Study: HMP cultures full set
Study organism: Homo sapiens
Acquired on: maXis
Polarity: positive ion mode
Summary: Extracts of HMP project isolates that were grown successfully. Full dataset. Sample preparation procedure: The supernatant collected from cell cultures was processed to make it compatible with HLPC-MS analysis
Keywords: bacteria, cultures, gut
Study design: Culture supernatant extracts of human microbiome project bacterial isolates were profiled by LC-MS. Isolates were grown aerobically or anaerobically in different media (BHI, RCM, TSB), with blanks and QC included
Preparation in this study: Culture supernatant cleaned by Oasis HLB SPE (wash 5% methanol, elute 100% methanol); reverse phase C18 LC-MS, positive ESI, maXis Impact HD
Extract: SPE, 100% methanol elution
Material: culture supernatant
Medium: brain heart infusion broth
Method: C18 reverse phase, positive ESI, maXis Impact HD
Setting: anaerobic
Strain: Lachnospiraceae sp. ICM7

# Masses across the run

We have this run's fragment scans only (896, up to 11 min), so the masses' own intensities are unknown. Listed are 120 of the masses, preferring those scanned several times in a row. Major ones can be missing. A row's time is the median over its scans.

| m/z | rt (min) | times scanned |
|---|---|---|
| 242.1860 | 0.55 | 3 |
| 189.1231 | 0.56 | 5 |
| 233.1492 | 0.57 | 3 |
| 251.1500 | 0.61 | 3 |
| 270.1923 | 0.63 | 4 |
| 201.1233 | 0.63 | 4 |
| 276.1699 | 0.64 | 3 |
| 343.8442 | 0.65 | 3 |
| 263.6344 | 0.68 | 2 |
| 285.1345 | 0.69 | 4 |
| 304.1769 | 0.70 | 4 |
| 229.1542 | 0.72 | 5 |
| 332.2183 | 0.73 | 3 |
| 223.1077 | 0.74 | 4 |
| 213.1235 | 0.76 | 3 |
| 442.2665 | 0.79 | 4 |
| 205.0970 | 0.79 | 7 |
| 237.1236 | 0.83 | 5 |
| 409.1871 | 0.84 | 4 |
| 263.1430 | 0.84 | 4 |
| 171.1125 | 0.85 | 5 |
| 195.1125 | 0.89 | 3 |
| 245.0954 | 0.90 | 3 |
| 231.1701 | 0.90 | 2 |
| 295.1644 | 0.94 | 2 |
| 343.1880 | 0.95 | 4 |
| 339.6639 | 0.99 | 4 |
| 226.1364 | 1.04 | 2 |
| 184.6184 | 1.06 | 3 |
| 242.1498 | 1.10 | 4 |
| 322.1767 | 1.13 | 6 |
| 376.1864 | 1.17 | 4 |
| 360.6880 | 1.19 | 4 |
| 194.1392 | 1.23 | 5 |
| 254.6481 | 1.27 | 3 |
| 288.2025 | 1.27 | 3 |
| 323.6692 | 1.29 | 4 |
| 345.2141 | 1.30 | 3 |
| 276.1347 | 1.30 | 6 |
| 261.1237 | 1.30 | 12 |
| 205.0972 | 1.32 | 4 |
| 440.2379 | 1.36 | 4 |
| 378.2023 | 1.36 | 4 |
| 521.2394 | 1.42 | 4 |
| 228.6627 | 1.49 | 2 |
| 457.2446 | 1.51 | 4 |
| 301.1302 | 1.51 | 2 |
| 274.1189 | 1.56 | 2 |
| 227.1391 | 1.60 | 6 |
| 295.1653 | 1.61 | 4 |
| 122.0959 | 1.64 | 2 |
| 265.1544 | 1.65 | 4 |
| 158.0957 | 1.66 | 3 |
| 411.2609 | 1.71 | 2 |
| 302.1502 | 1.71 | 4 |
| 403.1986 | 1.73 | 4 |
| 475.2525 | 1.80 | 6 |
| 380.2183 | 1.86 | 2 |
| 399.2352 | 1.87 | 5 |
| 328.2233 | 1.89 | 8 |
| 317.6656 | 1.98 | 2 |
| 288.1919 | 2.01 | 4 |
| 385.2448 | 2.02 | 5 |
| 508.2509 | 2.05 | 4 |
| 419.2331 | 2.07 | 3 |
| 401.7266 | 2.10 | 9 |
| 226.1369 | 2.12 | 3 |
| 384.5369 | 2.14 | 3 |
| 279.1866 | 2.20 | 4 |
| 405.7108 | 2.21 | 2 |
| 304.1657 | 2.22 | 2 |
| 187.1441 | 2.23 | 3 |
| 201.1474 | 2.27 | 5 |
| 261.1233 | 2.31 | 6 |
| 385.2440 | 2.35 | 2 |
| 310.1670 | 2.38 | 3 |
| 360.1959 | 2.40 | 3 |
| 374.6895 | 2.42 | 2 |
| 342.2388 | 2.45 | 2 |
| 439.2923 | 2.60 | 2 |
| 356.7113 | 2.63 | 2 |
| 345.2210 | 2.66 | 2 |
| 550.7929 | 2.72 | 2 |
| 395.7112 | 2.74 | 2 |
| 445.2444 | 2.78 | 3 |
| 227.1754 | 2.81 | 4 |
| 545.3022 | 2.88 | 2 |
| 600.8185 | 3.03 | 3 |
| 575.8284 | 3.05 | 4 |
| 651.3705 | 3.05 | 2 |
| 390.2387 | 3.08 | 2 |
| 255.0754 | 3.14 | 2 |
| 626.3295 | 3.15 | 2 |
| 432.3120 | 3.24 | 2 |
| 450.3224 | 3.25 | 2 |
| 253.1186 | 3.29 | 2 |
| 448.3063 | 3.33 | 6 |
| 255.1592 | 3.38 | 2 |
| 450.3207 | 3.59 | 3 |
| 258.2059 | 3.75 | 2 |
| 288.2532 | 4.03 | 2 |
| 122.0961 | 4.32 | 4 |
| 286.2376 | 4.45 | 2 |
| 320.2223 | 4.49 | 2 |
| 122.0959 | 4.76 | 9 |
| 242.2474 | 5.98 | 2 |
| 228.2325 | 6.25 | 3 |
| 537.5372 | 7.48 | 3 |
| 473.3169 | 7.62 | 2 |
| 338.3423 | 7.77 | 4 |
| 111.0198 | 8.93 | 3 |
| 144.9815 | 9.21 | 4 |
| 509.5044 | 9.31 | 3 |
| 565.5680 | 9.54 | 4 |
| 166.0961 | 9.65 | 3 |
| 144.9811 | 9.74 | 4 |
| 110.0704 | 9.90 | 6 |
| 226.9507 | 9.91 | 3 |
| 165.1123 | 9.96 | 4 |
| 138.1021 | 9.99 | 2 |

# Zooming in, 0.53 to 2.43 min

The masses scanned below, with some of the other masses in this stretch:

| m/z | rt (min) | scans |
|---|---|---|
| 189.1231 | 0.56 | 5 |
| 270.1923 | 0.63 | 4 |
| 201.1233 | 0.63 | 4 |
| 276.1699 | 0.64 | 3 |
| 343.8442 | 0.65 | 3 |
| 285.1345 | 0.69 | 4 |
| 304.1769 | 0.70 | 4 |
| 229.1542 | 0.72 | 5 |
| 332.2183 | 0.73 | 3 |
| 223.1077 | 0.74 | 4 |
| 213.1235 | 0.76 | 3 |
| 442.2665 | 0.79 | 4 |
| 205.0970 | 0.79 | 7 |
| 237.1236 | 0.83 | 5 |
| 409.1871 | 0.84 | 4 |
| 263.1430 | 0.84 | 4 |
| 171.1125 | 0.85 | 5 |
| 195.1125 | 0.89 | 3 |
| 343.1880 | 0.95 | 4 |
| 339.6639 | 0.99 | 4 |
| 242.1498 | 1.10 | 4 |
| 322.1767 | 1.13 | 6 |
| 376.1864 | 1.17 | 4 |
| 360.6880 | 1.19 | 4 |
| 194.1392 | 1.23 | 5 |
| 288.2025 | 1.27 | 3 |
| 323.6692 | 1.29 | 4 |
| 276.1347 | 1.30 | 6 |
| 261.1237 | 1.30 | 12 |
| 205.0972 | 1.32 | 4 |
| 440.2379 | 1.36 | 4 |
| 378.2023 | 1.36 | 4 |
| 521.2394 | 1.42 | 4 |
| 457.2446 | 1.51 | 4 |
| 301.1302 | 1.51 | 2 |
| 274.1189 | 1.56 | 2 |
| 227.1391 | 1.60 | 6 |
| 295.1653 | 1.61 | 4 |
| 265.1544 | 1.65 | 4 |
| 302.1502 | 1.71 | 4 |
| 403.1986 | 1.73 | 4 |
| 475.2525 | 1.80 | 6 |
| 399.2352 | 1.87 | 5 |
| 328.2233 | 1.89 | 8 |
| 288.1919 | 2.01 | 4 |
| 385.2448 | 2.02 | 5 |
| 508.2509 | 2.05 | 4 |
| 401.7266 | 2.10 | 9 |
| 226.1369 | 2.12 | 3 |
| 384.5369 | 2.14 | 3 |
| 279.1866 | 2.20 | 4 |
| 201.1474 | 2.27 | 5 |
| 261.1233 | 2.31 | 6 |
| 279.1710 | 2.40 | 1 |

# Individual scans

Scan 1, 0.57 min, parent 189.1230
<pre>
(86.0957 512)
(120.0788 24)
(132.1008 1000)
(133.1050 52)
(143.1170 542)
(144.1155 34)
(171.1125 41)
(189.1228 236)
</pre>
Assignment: Likely formula C8H16N2O3 ([M+H]+, ion C8H17N2O3+). Class: Carboxylic acids and derivatives.
Fragment ions:
  86.0957 C5H12N+ (loss of C3H5NO3)
  132.1008 C6H14NO2+ (loss of C2H3NO)
  143.1170 C7H15N2O+ (loss of CH2O2)
  171.1125 C8H15N2O2+ (loss of H2O)
  189.1228 C8H17N2O3+ (precursor)
Candidates for C8H16N2O3 [M+H]+, with the chance of each:
  Gly-Ile, CCC(C)C(NC(=O)CN)C(=O)O (0.15)
  Gly-Leu, CC(C)CC(NC(=O)CN)C(=O)O (0.12)
  not listed (0.73)

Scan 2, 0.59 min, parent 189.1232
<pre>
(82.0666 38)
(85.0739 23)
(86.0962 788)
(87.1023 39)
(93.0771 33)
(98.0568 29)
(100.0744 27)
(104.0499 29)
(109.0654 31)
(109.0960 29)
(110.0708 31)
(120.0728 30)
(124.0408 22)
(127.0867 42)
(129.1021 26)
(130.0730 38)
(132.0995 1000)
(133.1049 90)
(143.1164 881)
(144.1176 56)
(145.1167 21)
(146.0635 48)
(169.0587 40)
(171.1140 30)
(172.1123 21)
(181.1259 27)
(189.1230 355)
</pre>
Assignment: Putatively Gly-Leu (C8H16N2O3, [M+H]+): CC(C)CC(NC(=O)CN)C(=O)O Isomers are not excluded. Class: Organic acids and derivatives > Carboxylic acids and derivatives.
Fragment ions:
  86.0962 C5H12N+ (loss of C3H5NO3)
  143.1164 C7H15N2O+ (loss of CH2O2)
  189.1230 C8H17N2O3+ (precursor)

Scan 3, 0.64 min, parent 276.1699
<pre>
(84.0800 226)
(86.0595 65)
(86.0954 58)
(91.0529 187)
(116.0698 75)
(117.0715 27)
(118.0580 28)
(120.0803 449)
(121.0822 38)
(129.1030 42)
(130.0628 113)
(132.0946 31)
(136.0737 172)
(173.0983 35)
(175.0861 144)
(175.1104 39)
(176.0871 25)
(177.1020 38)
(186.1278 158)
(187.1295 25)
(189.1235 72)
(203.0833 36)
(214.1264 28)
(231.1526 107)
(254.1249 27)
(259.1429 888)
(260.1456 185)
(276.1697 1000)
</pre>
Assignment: Ion formula C15H22N3O2+; adduct and structure open.
Fragment ions:
  84.0800 C5H10N+ (loss of C10H12N2O2)
  86.0595 C4H8NO+ (loss of C11H14N2O)
  86.0954 C5H12N+ (loss of C10H10N2O2)
  91.0529 C7H7+ (loss of C8H15N3O2)
  116.0698 C5H10NO2+ (loss of C10H12N2)
  175.0861 C10H11N2O+ (loss of C5H11NO)
  175.1104 C12H15O+ (loss of C3H7N3O)
  177.1020 C10H13N2O+ (loss of C5H9NO)
  186.1278 C13H16N+ (loss of C2H6N2O2)
  259.1429 C15H19N2O2+ (loss of NH3)
  276.1697 C15H22N3O2+ (precursor)
Candidates for C15H21N3O2 [M+H]+, with the chance of each:
  3-(4-aminobutyl)-6-benzylpiperazine-2,5-dione, NCCCCC1NC(=O)C(Cc2ccccc2)NC1=O (0.41)
  not listed (0.59)

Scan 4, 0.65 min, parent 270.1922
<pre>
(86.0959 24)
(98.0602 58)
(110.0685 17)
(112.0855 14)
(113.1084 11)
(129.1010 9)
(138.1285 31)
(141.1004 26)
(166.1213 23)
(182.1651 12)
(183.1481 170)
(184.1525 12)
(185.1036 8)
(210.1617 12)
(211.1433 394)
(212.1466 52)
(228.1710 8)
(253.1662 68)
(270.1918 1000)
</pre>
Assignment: Likely formula C12H23N5O2 ([M+H]+, ion C12H24N5O2+). Class: Carboxylic acids and derivatives.
Fragment ions:
  86.0959 C5H12N+ (loss of C7H12N4O2)
  98.0602 C5H8NO+ (loss of C7H16N4O)
  166.1213 C10H16NO+ (loss of C2H8N4O)
  183.1481 C10H19N2O+ (loss of C2H5N3O)
  211.1433 C11H19N2O2+ (loss of CH5N3)
  253.1662 C12H21N4O2+ (loss of NH3)
  270.1918 C12H24N5O2+ (precursor)
Candidates for C12H23N5O2 [M+H]+, with the chance of each:
  cyclo(L-Leu-Arg), CC(C)CC1NC(=O)C(CCCNC(=N)N)NC1=O (0.44)
  CCC(C)C1NC(=O)C(CCCNC(=N)N)NC1=O (in silico) (0.07)
  not listed (0.49)

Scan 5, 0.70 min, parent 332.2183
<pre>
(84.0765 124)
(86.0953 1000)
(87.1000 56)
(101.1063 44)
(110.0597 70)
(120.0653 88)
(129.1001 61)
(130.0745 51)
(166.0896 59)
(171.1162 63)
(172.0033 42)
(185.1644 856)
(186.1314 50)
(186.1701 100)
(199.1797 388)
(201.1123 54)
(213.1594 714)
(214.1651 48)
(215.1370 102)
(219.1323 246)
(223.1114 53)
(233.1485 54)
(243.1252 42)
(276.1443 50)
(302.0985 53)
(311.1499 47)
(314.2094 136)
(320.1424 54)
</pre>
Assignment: Likely formula C15H29N3O5 ([M+H]+, ion C15H30N3O5+). Class: Polypeptides.
Fragment ions:
  86.0953 C5H12N+
  101.1063 C5H13N2+
  110.0597 C6H8NO+
  171.1162 C13H15+
  185.1644 C10H21N2O+ (loss of C5H9NO4)
  199.1797 C11H23N2O+ (loss of C4H7NO4)
  201.1123 C10H17O4+ (loss of C5H13N3O)
  213.1594 C11H21N2O2+ (loss of C4H9NO3)
  215.1370 C10H19N2O3+ (loss of C5H11NO2)
  219.1323 C9H19N2O4+ (loss of C6H11NO)
  233.1485 C10H21N2O4+ (loss of C5H9NO)
Candidates for C15H29N3O5 [M+H]+, with the chance of each:
  Ile-Val-Thr, CCC(C)C(N)C(=O)NC(C(=O)NC(C(=O)O)C(C)O)C(C)C (0.26)
  Leu-Val-Thr, CC(C)CC(N)C(=O)NC(C(=O)NC(C(=O)O)C(C)O)C(C)C (0.21)
  not listed (0.53)

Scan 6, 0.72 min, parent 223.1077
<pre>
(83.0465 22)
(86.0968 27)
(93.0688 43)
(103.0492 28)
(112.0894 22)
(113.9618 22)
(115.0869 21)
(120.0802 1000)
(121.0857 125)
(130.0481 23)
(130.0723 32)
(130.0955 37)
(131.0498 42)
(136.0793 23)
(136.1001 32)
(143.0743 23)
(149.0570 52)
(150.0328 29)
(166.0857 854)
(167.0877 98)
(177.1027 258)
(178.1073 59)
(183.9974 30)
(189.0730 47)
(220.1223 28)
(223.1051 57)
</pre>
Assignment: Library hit: Glycyl-L-phenylalanine; C11H14N2O3; [M+H]+; NCC(=O)NC(Cc1ccccc1)C(=O)O.
Fragment ions:
  93.0688 C7H9+ (loss of C4H6N2O3)
  103.0492 C3H7N2O2+ (loss of C8H8O)
  166.0857 C9H12NO2+ (loss of C2H3NO)
  177.1027 C10H13N2O+ (loss of CH2O2)
  223.1051 C11H15N2O3+ (precursor)

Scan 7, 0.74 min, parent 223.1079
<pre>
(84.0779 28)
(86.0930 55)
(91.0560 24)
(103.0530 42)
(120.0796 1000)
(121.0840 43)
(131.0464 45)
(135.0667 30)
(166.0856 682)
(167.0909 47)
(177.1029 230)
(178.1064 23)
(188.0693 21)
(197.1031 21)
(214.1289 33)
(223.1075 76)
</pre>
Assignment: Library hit: Glycyl-L-phenylalanine; C11H14N2O3; [M+H]+; NCC(=O)NC(Cc1ccccc1)C(=O)O.
Fragment ions:
  103.0530 C8H7+ (loss of C3H8N2O3)
  166.0856 C9H12NO2+ (loss of C2H3NO)
  223.1075 C11H15N2O3+ (precursor)

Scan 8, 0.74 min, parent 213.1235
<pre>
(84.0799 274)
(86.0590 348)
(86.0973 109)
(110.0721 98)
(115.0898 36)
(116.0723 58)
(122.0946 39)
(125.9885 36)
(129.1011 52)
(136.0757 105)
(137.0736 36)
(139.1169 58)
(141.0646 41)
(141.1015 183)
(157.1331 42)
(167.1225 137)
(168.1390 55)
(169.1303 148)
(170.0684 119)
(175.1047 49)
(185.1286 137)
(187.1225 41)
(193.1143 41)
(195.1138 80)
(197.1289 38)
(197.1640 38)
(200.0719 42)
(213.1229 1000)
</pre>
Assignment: Ion formula C10H17N2O3+; adduct and structure open.
Fragment ions:
  84.0799 C5H10N+ (loss of C5H7NO3)
  86.0590 C4H8NO+ (loss of C6H9NO2)
  129.1011 C6H13N2O+ (loss of C4H4O2)
  136.0757 C8H10NO+ (loss of C2H7NO2)
  141.0646 C6H9N2O2+ (loss of C4H8O)
  141.1015 C7H13N2O+ (loss of C3H4O2)
  157.1331 C8H17N2O+ (loss of C2O2)
  170.0684 C7H10N2O3+•
  185.1286 C9H17N2O2+ (loss of CO)
  213.1229 C10H17N2O3+ (precursor)

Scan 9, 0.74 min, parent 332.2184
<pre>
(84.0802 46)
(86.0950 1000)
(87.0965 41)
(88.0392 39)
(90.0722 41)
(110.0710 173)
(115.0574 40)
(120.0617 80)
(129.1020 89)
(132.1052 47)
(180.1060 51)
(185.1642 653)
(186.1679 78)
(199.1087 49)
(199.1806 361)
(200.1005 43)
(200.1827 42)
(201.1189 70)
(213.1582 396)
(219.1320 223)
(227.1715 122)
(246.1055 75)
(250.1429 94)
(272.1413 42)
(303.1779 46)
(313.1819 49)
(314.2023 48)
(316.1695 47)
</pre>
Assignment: Likely formula C15H29N3O5 ([M+H]+, ion C15H30N3O5+). Class: Polypeptides.
Fragment ions:
  84.0802 C5H10N+
  86.0950 C5H12N+
  110.0710 C5H8N3+
  129.1020 C6H13N2O+
  185.1642 C10H21N2O+ (loss of C5H9NO4)
  199.1806 C11H23N2O+ (loss of C4H7NO4)
  200.1005 C8H14N3O3+ (loss of C7H16O2)
  213.1582 C11H21N2O2+ (loss of C4H9NO3)
  219.1320 C9H19N2O4+ (loss of C6H11NO)
  246.1055 C9H16N3O5+ (loss of C6H14)
  250.1429 C14H20NO3+
Candidates for C15H29N3O5 [M+H]+, with the chance of each:
  Ile-Val-Thr, CCC(C)C(N)C(=O)NC(C(=O)NC(C(=O)O)C(C)O)C(C)C (0.26)
  Leu-Val-Thr, CC(C)CC(N)C(=O)NC(C(=O)NC(C(=O)O)C(C)O)C(C)C (0.21)
  not listed (0.53)

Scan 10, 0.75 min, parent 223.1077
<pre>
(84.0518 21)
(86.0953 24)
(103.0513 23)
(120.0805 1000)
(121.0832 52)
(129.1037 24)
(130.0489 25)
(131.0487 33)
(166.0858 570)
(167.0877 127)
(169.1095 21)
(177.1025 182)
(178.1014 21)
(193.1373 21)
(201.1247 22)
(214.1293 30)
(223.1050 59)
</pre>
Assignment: Neutral formula C11H14N2O3 ([M+H]+); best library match Glycyl-L-phenylalanine, SMILES NCC(=O)NC(Cc1ccccc1)C(=O)O.
Fragment ions:
  131.0487 C9H7O+ (loss of C2H8N2O2)
  166.0858 C9H12NO2+ (loss of C2H3NO)
  177.1025 C10H13N2O+ (loss of CH2O2)
  223.1050 C11H15N2O3+ (precursor)

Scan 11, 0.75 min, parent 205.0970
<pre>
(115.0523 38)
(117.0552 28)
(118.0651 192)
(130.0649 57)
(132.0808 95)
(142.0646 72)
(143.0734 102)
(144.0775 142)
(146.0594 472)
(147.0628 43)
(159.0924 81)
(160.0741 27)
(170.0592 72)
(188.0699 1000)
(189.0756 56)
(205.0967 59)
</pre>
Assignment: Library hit: Tryptophan; C11H12N2O2; [M+H]+; NC(Cc1c[nH]c2ccccc12)C(=O)O. The spectrum does not separate it from O=C(O)CNCc1c[nH]c2ccccc12. Compound class: Organoheterocyclic compounds / Indoles and derivatives.
Fragment ions:
  118.0651 C8H8N+ (loss of C3H5NO2)
  130.0649 C9H8N+ (loss of C2H5NO2)
  132.0808 C9H10N+ (loss of C2H3NO2)
  142.0646 C10H8N+ (loss of CH5NO2)
  143.0734 C10H9N+•
  146.0594 C9H8NO+ (loss of C2H5NO)
  160.0741 C10H10NO+ (loss of CH3NO)
  170.0592 C11H8NO+ (loss of H2O + NH3)
  188.0699 C11H10NO2+ (loss of NH3)
  205.0967 C11H13N2O2+ (precursor)

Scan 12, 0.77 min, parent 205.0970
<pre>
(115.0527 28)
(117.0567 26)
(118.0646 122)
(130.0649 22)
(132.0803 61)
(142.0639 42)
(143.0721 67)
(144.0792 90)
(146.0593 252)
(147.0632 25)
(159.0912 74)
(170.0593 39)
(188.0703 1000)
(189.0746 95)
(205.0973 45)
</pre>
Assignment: Level 2: Tryptophan | C11H12N2O2 | [M+H]+ | NC(Cc1c[nH]c2ccccc12)C(=O)O The spectrum does not separate it from O=C(O)CNCc1c[nH]c2ccccc12. Belongs to Indoles and derivatives.
Fragment ions:
  115.0527 C9H7+ (loss of C2H6N2O2)
  118.0646 C8H8N+ (loss of C3H5NO2)
  130.0649 C9H8N+ (loss of C2H5NO2)
  132.0803 C9H10N+ (loss of C2H3NO2)
  142.0639 C10H8N+ (loss of CH5NO2)
  144.0792 C10H10N+ (loss of CH3NO2)
  146.0593 C9H8NO+ (loss of C2H5NO)
  159.0912 C10H11N2+ (loss of CH2O2)
  170.0593 C11H8NO+ (loss of H2O + NH3)
  188.0703 C11H10NO2+ (loss of NH3)
  205.0973 C11H13N2O2+ (precursor)

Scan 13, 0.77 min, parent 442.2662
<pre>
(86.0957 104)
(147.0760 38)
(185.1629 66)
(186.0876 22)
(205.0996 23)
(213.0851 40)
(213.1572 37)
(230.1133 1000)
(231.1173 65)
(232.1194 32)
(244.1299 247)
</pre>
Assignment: Likely formula C20H35N5O6 ([M+H]+, ion C20H36N5O6+).
Fragment ions:
  86.0957 C5H12N+
  185.1629 C10H21N2O+
  213.0851 C9H13N2O4+
  230.1133 C9H16N3O4+
Candidates for C20H35N5O6 [M+H]+, with the chance of each:
  CCC(C)C(N)C(=O)NC(C(=O)N1CCCC1C(=O)NC(CC(N)=O)C(=O)O)C(C)C (in silico) (0.08)
  CC(C)CC(N)C(=O)NC(C(=O)N1CCCC1C(=O)NC(CC(N)=O)C(=O)O)C(C)C (in silico) (0.04)
  not listed (0.88)

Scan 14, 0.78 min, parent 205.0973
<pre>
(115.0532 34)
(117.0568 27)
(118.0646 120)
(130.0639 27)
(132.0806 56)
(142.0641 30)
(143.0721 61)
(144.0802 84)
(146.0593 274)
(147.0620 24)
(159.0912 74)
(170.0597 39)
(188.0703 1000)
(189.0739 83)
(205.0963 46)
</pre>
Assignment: [M+H]+ of Tryptophan (C11H12N2O2); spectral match. NC(Cc1c[nH]c2ccccc12)C(=O)O Alternative with the same formula: O=C(O)CNCc1c[nH]c2ccccc12.
Fragment ions:
  115.0532 C9H7+ (loss of C2H6N2O2)
  118.0646 C8H8N+ (loss of C3H5NO2)
  130.0639 C9H8N+ (loss of C2H5NO2)
  132.0806 C9H10N+ (loss of C2H3NO2)
  142.0641 C10H8N+ (loss of CH5NO2)
  144.0802 C10H10N+ (loss of CH3NO2)
  146.0593 C9H8NO+ (loss of C2H5NO)
  159.0912 C10H11N2+ (loss of CH2O2)
  170.0597 C11H8NO+ (loss of H2O + NH3)
  188.0703 C11H10NO2+ (loss of NH3)
  205.0963 C11H13N2O2+ (precursor)

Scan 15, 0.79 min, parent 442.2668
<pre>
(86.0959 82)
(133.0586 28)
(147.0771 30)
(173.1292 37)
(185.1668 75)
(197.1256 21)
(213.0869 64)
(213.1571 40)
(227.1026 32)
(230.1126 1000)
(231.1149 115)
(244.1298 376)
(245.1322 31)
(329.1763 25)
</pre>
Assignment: Likely formula C20H35N5O6 ([M+H]+, ion C20H36N5O6+).
Fragment ions:
  86.0959 C5H12N+
  213.0869 C9H13N2O4+
  230.1126 C9H16N3O4+
Candidates for C20H35N5O6 [M+H]+, with the chance of each:
  CCC(C)C(N)C(=O)NC(C(=O)N1CCCC1C(=O)NC(CC(N)=O)C(=O)O)C(C)C (in silico) (0.08)
  CC(C)CC(N)C(=O)NC(C(=O)N1CCCC1C(=O)NC(CC(N)=O)C(=O)O)C(C)C (in silico) (0.04)
  not listed (0.88)

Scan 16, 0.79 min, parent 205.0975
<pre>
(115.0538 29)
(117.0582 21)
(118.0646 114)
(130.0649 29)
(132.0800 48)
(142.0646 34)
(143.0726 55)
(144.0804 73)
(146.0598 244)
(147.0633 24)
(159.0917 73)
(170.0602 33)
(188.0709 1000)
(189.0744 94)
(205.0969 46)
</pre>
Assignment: Neutral formula C11H12N2O2 ([M+H]+); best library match Tryptophan, SMILES NC(Cc1c[nH]c2ccccc12)C(=O)O. The spectrum does not separate it from O=C(O)CNCc1c[nH]c2ccccc12.
Fragment ions:
  115.0538 C9H7+ (loss of C2H6N2O2)
  118.0646 C8H8N+ (loss of C3H5NO2)
  130.0649 C9H8N+ (loss of C2H5NO2)
  132.0800 C9H10N+ (loss of C2H3NO2)
  142.0646 C10H8N+ (loss of CH5NO2)
  144.0804 C10H10N+ (loss of CH3NO2)
  146.0598 C9H8NO+ (loss of C2H5NO)
  159.0917 C10H11N2+ (loss of CH2O2)
  170.0602 C11H8NO+ (loss of H2O + NH3)
  188.0709 C11H10NO2+ (loss of NH3)
  205.0969 C11H13N2O2+ (precursor)

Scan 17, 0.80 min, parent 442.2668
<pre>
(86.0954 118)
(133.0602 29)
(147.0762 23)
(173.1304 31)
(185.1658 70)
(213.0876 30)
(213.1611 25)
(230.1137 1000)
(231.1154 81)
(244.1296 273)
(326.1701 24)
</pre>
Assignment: Likely formula C20H35N5O6 ([M+H]+, ion C20H36N5O6+).
Fragment ions:
  86.0954 C5H12N+
Candidates for C20H35N5O6 [M+H]+, with the chance of each:
  CCC(C)C(N)C(=O)NC(C(=O)N1CCCC1C(=O)NC(CC(N)=O)C(=O)O)C(C)C (in silico) (0.08)
  CC(C)CC(N)C(=O)NC(C(=O)N1CCCC1C(=O)NC(CC(N)=O)C(=O)O)C(C)C (in silico) (0.04)
  not listed (0.88)

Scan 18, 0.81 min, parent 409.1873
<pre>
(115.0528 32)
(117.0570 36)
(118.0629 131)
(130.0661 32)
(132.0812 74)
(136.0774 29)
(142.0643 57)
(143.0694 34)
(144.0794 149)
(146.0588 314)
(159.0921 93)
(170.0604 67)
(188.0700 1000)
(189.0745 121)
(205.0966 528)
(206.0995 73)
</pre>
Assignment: Comes out with scan 11, and together they fit one molecule, C11H12N2O2, as [M+H]+ there and [2M+H]+ here. The ion is then C22H25N4O4+.
Fragment ions:
  132.0812 C9H10N+
  142.0643 C10H8N+
  144.0794 C10H10N+
  146.0588 C9H8NO+
  159.0921 C10H11N2+
  170.0604 C11H8NO+
  188.0700 C11H10NO2+
  205.0966 C11H13N2O2+

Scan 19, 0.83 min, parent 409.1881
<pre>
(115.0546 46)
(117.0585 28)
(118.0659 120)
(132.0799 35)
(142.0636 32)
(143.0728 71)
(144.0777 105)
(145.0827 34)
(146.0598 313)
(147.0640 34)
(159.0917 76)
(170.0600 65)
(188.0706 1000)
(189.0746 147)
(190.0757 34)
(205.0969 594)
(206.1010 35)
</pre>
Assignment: Comes out with scan 11, and together they fit one molecule, C11H12N2O2, as [M+H]+ there and [2M+H]+ here. That would make the ion C22H25N4O4+.
Fragment ions:
  115.0546 C9H7+
  146.0598 C9H8NO+
  159.0917 C10H11N2+
  170.0600 C11H8NO+
  188.0706 C11H10NO2+
  205.0969 C11H13N2O2+

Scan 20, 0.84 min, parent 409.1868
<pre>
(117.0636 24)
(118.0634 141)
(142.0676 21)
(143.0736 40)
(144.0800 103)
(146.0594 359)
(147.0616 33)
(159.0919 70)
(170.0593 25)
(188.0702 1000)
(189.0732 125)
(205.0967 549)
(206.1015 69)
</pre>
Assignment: Appears at about the same time as scan 11, and together they fit one molecule, C11H12N2O2, as [M+H]+ there and [2M+H]+ here. So this ion is probably C22H25N4O4+.
Fragment ions:
  118.0634 C8H8N+
  144.0800 C10H10N+
  146.0594 C9H8NO+
  159.0919 C10H11N2+
  188.0702 C11H10NO2+
  205.0967 C11H13N2O2+

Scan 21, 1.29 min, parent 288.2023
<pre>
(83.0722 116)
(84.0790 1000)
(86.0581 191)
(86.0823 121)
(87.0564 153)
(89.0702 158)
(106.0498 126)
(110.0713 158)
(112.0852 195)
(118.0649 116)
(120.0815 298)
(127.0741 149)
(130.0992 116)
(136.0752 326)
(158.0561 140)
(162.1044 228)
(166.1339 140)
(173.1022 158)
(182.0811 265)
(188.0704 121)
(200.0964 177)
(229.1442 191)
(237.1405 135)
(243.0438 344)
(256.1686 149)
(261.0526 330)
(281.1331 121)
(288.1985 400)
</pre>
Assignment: Low-mass fragments fit 89.0702 C3H9N2O+.

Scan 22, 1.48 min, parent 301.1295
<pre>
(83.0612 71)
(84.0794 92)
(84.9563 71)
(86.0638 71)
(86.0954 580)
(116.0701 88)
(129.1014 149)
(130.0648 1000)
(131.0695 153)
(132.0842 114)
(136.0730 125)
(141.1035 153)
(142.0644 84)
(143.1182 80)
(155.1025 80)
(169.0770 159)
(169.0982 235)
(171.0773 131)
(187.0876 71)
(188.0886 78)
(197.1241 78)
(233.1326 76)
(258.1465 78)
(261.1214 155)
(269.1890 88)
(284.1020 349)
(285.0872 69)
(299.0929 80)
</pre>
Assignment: Likely formula C15H16N4O3 ([M+H]+, ion C15H17N4O3+). This scan alone may not settle the call.
Fragment ions:
  83.0612 C4H7N2+
  84.0794 C5H10N+
  86.0954 C5H12N+
  116.0701 C5H10NO2+ (loss of C10H7N3O)
  130.0648 C9H8N+ (loss of C6H9N3O3)
  136.0730 C6H8N4+•
  142.0644 C10H8N+ (loss of C5H9N3O3)
  171.0773 C10H9N3+•
  261.1214 C14H17N2O3+ (loss of CN2)
  284.1020 C15H14N3O3+ (loss of NH3)

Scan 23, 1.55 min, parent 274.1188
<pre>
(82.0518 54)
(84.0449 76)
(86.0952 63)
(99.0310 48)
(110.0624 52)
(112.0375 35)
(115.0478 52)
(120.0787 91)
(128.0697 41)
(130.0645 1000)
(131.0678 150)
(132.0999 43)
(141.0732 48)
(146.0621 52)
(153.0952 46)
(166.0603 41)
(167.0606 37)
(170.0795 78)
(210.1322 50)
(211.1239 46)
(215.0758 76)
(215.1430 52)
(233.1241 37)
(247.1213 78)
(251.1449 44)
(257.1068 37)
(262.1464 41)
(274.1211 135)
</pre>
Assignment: Likely formula C14H15N3O3 ([M+H]+, ion C14H16N3O3+).
Fragment ions:
  84.0449 C4H6NO+ (loss of C10H10N2O2)
  128.0697 C6H10NO2+ (loss of C8H6N2O)
  130.0645 C9H8N+ (loss of C5H8N2O3)
  166.0603 C7H8N3O2+ (loss of C7H8O)
  170.0795 C8H12NO3+ (loss of C6H4N2)

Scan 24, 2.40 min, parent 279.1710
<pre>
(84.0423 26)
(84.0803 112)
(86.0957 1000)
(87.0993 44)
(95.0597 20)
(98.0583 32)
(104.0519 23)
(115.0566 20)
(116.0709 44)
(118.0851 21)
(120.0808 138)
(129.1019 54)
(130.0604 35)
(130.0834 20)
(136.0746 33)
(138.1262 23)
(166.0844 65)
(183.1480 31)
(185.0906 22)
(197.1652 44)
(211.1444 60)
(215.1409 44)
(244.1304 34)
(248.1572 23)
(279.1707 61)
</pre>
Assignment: [M+H]+ of C15H22N2O3. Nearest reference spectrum H-Leu-Phe-OH, c1cccc(CC(NC(=O)C(N)CC(C)C)C(=O)O)c1; the fit is partial, so an isomer is as likely. (Organic acids and derivatives / Carboxylic acids and derivatives).
Fragment ions:
  84.0803 C5H10N+ (loss of C10H13NO3)
  86.0957 C5H12N+ (loss of C10H11NO3)
  116.0709 C5H10NO2+ (loss of C10H13NO)
  129.1019 C6H13N2O+ (loss of C9H10O2)
  136.0746 C8H10NO+ (loss of C7H13NO2)
  166.0844 C9H12NO2+ (loss of C6H11NO)
  279.1707 C15H23N2O3+ (precursor)

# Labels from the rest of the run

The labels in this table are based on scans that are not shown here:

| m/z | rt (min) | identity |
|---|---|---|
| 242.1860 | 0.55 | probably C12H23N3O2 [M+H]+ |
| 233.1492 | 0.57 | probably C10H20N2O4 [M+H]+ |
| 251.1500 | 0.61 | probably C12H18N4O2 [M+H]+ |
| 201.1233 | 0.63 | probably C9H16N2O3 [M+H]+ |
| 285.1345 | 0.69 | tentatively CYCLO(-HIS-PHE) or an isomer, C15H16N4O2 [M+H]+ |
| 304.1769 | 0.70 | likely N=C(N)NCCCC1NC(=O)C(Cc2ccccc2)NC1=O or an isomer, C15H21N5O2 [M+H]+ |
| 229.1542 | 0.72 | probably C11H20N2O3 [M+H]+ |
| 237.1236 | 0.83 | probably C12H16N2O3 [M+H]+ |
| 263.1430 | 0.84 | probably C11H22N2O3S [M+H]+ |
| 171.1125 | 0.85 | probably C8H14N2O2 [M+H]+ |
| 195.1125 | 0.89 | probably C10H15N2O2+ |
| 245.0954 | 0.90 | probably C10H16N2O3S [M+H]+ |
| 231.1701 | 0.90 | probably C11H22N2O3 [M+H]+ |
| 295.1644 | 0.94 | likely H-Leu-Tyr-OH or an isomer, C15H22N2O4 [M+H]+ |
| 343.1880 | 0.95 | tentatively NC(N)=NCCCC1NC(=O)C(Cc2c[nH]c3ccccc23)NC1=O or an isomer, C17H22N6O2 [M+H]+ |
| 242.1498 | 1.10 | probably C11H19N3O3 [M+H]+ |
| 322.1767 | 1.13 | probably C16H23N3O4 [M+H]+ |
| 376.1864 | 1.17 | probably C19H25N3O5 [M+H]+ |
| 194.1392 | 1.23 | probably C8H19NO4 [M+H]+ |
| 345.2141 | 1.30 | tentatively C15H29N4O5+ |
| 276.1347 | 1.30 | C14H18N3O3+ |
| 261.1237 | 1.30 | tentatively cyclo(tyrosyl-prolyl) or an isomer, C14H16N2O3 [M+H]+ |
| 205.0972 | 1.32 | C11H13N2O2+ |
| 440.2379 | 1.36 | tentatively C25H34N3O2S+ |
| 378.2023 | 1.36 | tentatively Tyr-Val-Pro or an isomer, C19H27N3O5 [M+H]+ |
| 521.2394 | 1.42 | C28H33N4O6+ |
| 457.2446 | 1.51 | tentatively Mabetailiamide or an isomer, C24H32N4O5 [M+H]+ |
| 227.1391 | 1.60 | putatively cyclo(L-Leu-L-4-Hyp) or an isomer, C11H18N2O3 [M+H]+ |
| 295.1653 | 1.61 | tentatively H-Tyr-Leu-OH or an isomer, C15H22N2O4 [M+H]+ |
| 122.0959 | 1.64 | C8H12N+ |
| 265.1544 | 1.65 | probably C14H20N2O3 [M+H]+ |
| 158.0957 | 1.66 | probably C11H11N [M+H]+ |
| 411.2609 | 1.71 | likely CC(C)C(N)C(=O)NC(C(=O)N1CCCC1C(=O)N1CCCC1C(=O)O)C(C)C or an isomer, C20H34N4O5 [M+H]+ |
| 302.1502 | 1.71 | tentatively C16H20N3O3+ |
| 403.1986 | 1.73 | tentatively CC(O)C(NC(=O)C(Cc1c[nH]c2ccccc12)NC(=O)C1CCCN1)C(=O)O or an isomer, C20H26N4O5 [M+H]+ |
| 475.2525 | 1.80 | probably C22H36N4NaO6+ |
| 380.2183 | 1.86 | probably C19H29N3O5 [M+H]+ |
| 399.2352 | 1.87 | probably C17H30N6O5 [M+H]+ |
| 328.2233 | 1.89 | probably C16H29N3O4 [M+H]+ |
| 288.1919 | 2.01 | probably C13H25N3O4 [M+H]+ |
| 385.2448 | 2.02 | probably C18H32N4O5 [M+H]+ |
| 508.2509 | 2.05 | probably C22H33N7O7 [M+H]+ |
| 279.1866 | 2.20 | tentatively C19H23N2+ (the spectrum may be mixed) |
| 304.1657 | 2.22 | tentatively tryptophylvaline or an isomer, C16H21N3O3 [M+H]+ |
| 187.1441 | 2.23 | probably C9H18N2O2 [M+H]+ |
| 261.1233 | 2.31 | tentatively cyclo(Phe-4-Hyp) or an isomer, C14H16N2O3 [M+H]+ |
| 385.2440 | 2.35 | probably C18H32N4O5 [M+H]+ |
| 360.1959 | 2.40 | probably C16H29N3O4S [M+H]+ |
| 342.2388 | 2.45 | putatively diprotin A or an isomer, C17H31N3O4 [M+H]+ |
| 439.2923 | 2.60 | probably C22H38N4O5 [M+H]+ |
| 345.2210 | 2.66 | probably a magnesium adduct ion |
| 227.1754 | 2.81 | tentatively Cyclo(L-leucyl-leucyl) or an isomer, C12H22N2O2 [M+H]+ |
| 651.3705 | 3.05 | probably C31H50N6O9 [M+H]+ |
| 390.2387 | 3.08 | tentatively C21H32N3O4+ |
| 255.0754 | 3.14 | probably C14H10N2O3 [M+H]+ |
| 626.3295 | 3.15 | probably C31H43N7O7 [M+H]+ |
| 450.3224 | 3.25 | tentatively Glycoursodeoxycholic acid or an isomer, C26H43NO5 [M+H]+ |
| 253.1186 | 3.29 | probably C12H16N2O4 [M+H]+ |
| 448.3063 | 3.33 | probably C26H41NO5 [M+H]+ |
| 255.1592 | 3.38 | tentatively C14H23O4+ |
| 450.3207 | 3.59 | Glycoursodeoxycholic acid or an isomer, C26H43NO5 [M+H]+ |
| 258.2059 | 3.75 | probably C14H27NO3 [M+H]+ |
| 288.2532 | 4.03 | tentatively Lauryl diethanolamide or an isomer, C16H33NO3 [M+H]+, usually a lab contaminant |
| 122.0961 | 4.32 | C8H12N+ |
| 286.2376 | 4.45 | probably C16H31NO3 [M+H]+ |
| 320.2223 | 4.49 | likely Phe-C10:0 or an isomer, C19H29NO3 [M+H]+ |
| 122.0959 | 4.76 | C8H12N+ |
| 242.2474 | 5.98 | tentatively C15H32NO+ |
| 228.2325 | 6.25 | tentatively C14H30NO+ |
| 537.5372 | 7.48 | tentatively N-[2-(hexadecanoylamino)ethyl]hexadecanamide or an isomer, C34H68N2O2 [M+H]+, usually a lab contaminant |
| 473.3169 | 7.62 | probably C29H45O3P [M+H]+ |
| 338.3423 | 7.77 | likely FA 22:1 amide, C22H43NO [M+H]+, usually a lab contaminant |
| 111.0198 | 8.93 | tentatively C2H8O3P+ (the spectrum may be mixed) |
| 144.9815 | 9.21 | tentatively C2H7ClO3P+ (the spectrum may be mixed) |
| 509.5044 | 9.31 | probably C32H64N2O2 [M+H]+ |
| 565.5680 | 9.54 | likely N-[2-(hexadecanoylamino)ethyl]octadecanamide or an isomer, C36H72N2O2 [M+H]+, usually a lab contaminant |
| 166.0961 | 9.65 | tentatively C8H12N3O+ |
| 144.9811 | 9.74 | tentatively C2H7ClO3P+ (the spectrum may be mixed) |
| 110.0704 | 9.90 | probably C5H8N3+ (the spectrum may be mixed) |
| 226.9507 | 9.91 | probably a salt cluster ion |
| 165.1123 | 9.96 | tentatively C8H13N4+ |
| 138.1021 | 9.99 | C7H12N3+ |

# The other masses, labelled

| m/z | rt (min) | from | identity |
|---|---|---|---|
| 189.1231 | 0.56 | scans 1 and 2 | putatively Gly-Leu or an isomer, C8H16N2O3 [M+H]+ |
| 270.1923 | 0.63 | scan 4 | probably C12H23N5O2 [M+H]+ |
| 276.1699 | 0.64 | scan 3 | C15H22N3O2+ |
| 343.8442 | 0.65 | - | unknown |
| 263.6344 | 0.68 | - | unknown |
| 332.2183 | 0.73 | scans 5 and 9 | probably C15H29N3O5 [M+H]+ |
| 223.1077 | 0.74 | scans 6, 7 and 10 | putatively Glycyl-L-phenylalanine, C11H14N2O3 [M+H]+ |
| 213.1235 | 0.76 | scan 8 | C10H17N2O3+ |
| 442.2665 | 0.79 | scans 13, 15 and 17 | probably C20H35N5O6 [M+H]+ |
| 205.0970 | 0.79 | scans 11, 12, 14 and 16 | putatively Tryptophan or an isomer, C11H12N2O2 [M+H]+ |
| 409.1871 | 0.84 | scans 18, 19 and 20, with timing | probably [2M+H]+ of the molecule that gives 205.0970 (putatively Tryptophan or an isomer) |
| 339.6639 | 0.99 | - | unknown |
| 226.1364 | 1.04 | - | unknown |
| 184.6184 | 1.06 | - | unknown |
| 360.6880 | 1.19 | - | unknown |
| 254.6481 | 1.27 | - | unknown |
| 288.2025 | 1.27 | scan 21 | unknown |
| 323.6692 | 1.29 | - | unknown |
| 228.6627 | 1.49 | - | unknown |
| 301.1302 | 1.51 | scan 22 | probably C15H16N4O3 [M+H]+ |
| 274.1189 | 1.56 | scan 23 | probably C14H15N3O3 [M+H]+ |
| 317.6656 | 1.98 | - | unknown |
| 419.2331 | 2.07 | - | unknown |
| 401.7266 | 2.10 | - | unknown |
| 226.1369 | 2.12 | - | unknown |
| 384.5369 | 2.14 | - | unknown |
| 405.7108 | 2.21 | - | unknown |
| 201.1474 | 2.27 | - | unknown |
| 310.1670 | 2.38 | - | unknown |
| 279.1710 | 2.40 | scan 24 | tentatively H-Leu-Phe-OH or an isomer, C15H22N2O3 [M+H]+ |
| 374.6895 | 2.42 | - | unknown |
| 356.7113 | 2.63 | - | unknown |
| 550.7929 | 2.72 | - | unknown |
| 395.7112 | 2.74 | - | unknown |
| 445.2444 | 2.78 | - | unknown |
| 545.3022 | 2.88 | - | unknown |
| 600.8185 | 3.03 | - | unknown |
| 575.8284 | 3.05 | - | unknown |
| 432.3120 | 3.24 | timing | probably [M+H-H2O]+ of the molecule that gives 450.3224 (tentatively Glycoursodeoxycholic acid or an isomer) |

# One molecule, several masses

- At 0.79 min, 2 masses probably come from one molecule, putatively Tryptophan or an isomer (C11H12N2O2): 205.0970 [M+H]+ and 409.1871 [2M+H]+.
- At 3.25 min, 2 masses probably come from one molecule, tentatively Glycoursodeoxycholic acid or an isomer (C26H43NO5): 450.3224 [M+H]+ and 432.3120 [M+H-H2O]+.